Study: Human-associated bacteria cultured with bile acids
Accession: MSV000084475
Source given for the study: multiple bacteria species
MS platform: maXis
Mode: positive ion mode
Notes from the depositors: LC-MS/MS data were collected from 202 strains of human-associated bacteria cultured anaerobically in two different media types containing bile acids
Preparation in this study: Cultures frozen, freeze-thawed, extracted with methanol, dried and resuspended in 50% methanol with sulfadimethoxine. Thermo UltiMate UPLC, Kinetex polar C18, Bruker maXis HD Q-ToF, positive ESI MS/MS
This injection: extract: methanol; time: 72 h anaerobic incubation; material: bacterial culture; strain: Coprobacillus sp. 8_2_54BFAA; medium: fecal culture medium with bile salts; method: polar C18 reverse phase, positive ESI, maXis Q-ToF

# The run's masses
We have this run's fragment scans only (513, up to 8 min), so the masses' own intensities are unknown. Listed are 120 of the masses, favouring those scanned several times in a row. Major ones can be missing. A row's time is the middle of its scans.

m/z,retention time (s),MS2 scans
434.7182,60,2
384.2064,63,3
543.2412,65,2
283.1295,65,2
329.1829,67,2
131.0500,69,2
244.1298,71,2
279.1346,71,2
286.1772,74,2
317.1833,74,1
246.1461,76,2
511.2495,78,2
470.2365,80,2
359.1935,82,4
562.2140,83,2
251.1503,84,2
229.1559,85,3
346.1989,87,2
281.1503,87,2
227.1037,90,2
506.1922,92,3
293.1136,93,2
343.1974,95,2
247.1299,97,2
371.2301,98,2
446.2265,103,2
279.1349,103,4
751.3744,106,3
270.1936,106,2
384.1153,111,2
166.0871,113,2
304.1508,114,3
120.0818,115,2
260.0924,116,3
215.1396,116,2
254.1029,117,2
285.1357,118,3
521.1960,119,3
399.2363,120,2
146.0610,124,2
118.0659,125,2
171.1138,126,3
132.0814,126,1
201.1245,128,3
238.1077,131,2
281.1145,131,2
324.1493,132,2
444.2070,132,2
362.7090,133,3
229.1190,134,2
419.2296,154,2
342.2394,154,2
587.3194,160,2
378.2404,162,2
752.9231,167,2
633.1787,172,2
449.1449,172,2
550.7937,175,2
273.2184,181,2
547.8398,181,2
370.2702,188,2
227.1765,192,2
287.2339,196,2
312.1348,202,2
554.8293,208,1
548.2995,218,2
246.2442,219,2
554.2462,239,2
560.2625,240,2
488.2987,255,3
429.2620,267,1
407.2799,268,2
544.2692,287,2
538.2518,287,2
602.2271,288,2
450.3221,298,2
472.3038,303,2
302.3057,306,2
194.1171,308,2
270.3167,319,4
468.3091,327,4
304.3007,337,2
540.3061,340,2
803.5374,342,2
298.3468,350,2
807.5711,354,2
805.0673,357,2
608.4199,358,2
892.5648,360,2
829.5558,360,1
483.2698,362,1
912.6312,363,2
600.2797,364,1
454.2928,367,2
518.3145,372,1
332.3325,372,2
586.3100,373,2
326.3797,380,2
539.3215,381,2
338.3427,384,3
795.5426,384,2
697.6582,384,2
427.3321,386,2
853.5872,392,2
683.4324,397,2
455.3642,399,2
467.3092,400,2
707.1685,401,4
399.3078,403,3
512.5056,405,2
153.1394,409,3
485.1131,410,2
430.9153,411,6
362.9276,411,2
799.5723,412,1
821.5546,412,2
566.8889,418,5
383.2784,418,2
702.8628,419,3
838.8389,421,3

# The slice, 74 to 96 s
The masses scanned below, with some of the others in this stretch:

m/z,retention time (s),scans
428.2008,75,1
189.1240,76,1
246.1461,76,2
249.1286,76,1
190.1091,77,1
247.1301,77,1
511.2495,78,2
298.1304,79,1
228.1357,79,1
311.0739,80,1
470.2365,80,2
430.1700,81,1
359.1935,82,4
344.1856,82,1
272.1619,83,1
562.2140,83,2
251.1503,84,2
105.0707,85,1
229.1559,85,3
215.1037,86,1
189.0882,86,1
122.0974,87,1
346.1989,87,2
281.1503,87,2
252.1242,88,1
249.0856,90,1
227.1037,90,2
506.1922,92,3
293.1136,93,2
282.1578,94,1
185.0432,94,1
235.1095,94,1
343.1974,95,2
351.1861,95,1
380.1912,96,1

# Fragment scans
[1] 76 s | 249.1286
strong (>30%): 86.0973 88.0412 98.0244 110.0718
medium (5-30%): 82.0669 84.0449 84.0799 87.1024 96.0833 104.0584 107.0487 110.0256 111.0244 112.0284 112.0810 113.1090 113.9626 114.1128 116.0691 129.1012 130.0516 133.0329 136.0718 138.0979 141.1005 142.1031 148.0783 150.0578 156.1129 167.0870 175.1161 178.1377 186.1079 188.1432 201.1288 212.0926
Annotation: Low-mass fragments fit 86.0973 C5H12N+, 84.0449 C4H6NO+. Commonly read as 86.0973 (leucine or isoleucine immonium), though other structures fit. No formula scored well. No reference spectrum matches.

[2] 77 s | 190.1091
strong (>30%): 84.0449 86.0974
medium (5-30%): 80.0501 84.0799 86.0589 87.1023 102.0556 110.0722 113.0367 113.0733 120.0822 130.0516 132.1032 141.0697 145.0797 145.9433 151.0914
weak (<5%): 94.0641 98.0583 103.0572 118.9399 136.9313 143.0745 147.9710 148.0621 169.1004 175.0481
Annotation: Low-mass fragments fit 102.0556 C4H8NO2+, 84.0799 C5H10N+, 84.0449 C4H6NO+. Commonly read as 84.0449 (glutamate or glutamine fragment), though other structures fit. No formula scored well. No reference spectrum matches.

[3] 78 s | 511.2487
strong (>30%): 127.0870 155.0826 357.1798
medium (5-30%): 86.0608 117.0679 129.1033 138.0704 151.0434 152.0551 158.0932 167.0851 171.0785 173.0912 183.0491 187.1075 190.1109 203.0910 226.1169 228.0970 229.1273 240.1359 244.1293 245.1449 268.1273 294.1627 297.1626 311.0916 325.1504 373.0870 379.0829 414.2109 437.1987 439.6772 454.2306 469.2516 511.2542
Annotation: Likely formula C22H34N6O8 ([M+H]+, ion C22H35N6O8+). This scan alone may not settle the call. Confidence 0.72.
Ranked candidates for C22H34N6O8 [M+H]+: CC(NC(=O)C1CCCN1C(=O)CNC(=O)C1CC(O)CN1C(=O)C1CCCN1C(=O)CN)C(=O)O, p=25% | other, p=75%

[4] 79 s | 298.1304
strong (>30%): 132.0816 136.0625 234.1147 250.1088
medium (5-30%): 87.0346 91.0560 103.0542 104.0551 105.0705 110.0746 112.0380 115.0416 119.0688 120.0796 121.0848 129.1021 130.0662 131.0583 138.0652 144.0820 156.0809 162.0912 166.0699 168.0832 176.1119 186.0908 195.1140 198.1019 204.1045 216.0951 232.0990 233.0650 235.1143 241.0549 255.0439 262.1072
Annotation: Losses from the precursor: CH2O2 + H2O to 234.1147. Composition C14H20NO6+; not identified further. This scan alone may not settle the call.

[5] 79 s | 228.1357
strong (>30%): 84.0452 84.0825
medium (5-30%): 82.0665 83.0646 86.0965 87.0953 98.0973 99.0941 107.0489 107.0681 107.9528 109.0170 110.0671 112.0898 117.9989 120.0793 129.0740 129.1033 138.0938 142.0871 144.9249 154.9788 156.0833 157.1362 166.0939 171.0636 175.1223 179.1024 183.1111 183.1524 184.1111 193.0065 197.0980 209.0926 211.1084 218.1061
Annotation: Best ion formula, uncertain: C10H18N3O3+. This scan alone may not settle the call.

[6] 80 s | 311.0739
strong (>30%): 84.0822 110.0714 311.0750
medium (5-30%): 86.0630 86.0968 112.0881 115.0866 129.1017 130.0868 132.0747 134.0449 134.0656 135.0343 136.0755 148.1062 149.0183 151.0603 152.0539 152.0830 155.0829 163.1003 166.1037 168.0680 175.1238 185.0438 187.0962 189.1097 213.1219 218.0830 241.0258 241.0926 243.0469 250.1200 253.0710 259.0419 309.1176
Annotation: Low-mass fragments fit 130.0868 C6H12NO2+, 115.0866 C5H11N2O+, 86.0968 C5H12N+. Commonly read as 86.0968 (leucine or isoleucine immonium), though other structures fit. No formula scored well. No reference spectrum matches.

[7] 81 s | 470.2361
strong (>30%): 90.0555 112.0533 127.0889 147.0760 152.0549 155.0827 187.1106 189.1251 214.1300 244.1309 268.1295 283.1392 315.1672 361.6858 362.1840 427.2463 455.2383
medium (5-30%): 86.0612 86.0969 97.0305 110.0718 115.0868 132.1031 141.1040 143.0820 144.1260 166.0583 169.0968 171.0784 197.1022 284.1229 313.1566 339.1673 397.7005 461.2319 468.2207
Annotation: Low-mass fragments fit 147.0760 C5H11N2O3+, 115.0868 C5H11N2O+, 90.0555 C3H8NO2+, 86.0969 C5H12N+. Commonly read as 86.0969 (leucine or isoleucine immonium), though other structures fit. No formula scored well. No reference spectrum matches.

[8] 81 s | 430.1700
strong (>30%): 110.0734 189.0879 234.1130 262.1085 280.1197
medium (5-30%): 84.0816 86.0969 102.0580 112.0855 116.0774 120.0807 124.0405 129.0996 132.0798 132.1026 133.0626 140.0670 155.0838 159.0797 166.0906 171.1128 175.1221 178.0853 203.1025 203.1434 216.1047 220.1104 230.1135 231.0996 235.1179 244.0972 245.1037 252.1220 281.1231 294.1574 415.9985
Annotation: Composition C19H28NO10+; not identified further. This scan alone may not settle the call.

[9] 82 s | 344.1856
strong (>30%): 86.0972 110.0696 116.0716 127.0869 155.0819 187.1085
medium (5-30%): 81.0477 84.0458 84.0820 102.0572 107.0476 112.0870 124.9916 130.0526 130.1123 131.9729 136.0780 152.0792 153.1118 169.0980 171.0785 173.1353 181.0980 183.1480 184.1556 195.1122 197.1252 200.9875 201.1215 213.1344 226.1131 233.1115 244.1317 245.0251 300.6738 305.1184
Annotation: Best ion formula, uncertain: C20H26NO4+. This scan alone may not settle the call. Some main peaks are unassigned, so the spectrum may be mixed.

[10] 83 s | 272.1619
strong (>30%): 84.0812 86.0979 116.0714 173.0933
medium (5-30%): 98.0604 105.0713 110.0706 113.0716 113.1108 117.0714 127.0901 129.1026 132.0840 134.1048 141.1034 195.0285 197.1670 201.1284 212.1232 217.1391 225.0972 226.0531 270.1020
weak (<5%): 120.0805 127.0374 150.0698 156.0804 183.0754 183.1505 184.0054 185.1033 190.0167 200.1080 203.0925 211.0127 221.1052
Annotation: Likely formula C12H21N3O4 ([M+H]+, ion C12H22N3O4+). This scan alone may not settle the call. Confidence 0.85.
Ranked candidates for C12H21N3O4 [M+H]+: Val-Gly-Pro, CC(C)C(N)C(=O)NCC(=O)N1CCCC1C(=O)O, p=33% | other, p=67%

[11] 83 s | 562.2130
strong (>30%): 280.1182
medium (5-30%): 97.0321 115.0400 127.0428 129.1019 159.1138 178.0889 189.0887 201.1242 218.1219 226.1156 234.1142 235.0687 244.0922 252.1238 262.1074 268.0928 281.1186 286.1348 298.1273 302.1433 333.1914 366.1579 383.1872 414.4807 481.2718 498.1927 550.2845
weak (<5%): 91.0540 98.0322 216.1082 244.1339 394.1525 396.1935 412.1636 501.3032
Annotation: Best ion formula, uncertain: C24H36NO14+. This scan alone may not settle the call. Confidence 0.71.

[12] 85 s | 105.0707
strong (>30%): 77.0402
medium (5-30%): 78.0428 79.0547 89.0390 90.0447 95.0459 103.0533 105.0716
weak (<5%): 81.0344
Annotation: Losses from the precursor: C2H4 to 77.0402. Low-mass fragments fit 103.0533 C8H7+, 89.0390 C7H5+, 79.0547 C6H7+. No formula scored well. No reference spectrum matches.

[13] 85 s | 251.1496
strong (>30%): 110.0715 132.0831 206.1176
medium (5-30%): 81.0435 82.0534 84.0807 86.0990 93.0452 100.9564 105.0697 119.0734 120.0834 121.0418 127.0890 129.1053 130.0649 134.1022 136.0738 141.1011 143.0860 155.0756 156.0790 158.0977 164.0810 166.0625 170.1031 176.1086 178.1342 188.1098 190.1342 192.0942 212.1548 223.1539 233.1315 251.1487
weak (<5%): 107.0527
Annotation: Losses from the precursor: CO to 223.1539. Best ion formula, uncertain: C12H19N4O2+.

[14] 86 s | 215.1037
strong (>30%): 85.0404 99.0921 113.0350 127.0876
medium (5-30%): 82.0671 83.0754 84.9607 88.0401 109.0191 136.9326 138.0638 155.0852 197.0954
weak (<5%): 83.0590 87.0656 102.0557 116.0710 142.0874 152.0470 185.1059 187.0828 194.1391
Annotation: Composition C9H15N2O4+; not identified further. This scan alone may not settle the call.

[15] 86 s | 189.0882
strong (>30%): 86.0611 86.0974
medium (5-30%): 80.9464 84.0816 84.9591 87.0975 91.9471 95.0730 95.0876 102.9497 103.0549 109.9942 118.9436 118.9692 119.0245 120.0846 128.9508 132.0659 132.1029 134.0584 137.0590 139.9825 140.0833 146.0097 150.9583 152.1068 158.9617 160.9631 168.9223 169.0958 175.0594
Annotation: Best ion formula, uncertain: C7H13N2O4+. This scan alone may not settle the call.

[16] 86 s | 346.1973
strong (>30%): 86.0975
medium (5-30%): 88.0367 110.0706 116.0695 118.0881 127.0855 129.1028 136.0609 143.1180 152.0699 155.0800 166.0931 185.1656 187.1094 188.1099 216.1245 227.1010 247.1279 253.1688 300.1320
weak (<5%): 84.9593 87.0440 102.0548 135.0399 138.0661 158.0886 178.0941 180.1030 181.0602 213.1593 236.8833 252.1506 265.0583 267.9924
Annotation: Losses from the precursor: C8H13NO5 to 143.1180. Assigned ions: 185.1656 C10H21N2O+, 143.1180 C7H15N2O+. Likely formula C15H27N3O6 ([M+H]+, ion C15H28N3O6+).

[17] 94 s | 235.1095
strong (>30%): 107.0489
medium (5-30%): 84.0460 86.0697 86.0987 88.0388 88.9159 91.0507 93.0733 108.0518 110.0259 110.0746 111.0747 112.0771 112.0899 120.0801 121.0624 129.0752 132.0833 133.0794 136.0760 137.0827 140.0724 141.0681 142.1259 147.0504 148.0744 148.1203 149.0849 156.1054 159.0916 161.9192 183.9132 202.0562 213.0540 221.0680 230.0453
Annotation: Low-mass fragments fit 159.0916 C10H11N2+, 136.0760 C8H10NO+, 88.0388 C3H6NO2+. Commonly read as 136.0760 (tyrosine immonium), though other structures fit. No formula scored well. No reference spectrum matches.

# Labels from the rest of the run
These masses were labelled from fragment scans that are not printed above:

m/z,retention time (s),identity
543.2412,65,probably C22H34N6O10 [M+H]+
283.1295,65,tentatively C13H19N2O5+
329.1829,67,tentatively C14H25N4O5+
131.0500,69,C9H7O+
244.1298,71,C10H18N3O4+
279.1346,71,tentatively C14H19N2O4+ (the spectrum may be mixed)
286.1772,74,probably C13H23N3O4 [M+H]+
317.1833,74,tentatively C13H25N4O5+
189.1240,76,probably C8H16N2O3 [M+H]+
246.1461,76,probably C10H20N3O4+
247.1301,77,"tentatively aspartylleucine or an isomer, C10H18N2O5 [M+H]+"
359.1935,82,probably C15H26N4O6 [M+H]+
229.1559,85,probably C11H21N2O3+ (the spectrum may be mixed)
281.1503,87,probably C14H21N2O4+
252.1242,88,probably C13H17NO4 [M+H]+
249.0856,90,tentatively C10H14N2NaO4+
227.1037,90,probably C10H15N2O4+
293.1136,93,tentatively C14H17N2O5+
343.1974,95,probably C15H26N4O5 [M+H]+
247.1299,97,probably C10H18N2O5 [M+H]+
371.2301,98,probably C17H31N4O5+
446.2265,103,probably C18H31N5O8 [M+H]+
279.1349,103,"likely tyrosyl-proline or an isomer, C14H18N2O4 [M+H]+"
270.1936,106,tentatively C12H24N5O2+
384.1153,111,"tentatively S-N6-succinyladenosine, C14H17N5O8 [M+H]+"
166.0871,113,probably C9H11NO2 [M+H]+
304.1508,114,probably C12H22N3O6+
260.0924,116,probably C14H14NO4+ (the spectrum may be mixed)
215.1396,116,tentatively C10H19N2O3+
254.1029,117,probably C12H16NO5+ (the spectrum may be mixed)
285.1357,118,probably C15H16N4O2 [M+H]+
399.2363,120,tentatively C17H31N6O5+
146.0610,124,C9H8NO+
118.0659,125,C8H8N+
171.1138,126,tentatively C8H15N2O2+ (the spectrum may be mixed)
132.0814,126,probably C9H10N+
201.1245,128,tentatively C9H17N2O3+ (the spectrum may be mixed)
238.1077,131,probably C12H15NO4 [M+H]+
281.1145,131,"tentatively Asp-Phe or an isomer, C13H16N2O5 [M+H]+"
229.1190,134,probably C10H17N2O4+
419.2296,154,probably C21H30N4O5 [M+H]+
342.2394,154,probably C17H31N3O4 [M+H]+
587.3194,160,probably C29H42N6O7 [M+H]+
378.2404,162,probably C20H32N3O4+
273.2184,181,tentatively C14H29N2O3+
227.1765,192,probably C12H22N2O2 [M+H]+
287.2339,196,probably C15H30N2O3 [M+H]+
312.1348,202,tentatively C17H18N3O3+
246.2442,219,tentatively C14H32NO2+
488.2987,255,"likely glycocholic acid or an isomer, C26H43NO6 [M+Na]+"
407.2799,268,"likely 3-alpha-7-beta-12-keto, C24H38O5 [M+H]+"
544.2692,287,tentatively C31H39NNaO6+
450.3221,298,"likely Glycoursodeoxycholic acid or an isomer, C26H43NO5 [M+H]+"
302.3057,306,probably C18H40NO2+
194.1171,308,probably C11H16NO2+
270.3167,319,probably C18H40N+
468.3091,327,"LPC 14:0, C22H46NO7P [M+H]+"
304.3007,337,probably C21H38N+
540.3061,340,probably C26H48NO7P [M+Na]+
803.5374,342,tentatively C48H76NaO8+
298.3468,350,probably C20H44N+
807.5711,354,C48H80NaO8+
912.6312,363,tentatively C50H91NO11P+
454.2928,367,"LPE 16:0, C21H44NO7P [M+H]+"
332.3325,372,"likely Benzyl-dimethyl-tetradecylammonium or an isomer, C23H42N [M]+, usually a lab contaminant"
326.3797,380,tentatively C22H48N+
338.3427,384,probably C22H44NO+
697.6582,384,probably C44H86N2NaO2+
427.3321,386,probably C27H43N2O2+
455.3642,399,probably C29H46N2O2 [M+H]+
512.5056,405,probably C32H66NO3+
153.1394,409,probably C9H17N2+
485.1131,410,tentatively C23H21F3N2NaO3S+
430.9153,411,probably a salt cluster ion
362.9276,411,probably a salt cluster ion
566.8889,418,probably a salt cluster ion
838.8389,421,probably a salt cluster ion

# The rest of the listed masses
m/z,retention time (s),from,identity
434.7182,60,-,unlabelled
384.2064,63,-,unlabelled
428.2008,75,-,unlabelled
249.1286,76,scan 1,unlabelled
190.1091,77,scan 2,unlabelled
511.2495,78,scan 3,probably C22H34N6O8 [M+H]+
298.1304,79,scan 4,probably C14H20NO6+
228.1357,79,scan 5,tentatively C10H18N3O3+
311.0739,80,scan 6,unlabelled
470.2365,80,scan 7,unlabelled
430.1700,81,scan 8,probably C19H28NO10+
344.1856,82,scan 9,tentatively C20H26NO4+ (the spectrum may be mixed)
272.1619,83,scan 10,probably C12H21N3O4 [M+H]+
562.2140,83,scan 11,tentatively C24H36NO14+
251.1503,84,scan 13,tentatively C12H19N4O2+
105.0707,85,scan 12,unlabelled
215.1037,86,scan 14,probably C9H15N2O4+
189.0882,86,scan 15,tentatively C7H13N2O4+
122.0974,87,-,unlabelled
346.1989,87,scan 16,probably C15H27N3O6 [M+H]+
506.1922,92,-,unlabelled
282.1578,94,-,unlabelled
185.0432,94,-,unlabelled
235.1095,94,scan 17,unlabelled
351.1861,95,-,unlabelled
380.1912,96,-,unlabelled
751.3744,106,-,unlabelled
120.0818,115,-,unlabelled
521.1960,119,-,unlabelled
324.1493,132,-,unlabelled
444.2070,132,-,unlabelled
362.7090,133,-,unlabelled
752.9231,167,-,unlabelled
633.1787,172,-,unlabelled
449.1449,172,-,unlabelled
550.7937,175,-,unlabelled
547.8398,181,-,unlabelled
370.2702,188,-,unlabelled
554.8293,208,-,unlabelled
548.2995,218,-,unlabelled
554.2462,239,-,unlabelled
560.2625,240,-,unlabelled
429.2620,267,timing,probably [M+Na]+ of the molecule that gives 407.2799 (likely 3-alpha-7-beta-12-keto)
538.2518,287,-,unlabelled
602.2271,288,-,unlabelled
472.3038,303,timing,probably [M+Na]+ of the molecule that gives 450.3221 (likely Glycoursodeoxycholic acid or an isomer)
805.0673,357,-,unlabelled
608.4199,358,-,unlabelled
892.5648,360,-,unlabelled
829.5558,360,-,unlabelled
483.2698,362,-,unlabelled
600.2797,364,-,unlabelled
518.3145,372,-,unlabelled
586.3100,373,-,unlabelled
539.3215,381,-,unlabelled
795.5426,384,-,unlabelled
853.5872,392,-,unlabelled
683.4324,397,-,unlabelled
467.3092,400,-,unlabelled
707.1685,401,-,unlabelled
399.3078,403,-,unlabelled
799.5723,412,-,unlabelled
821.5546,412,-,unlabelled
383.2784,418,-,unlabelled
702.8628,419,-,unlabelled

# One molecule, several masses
- At 268 s, 2 masses probably come from one molecule, likely 3-alpha-7-beta-12-keto (C24H38O5): 407.2799 [M+H]+ and 429.2620 [M+Na]+.
- At 298 s, 2 masses probably come from one molecule, likely Glycoursodeoxycholic acid or an isomer (C26H43NO5): 450.3221 [M+H]+ and 472.3038 [M+Na]+.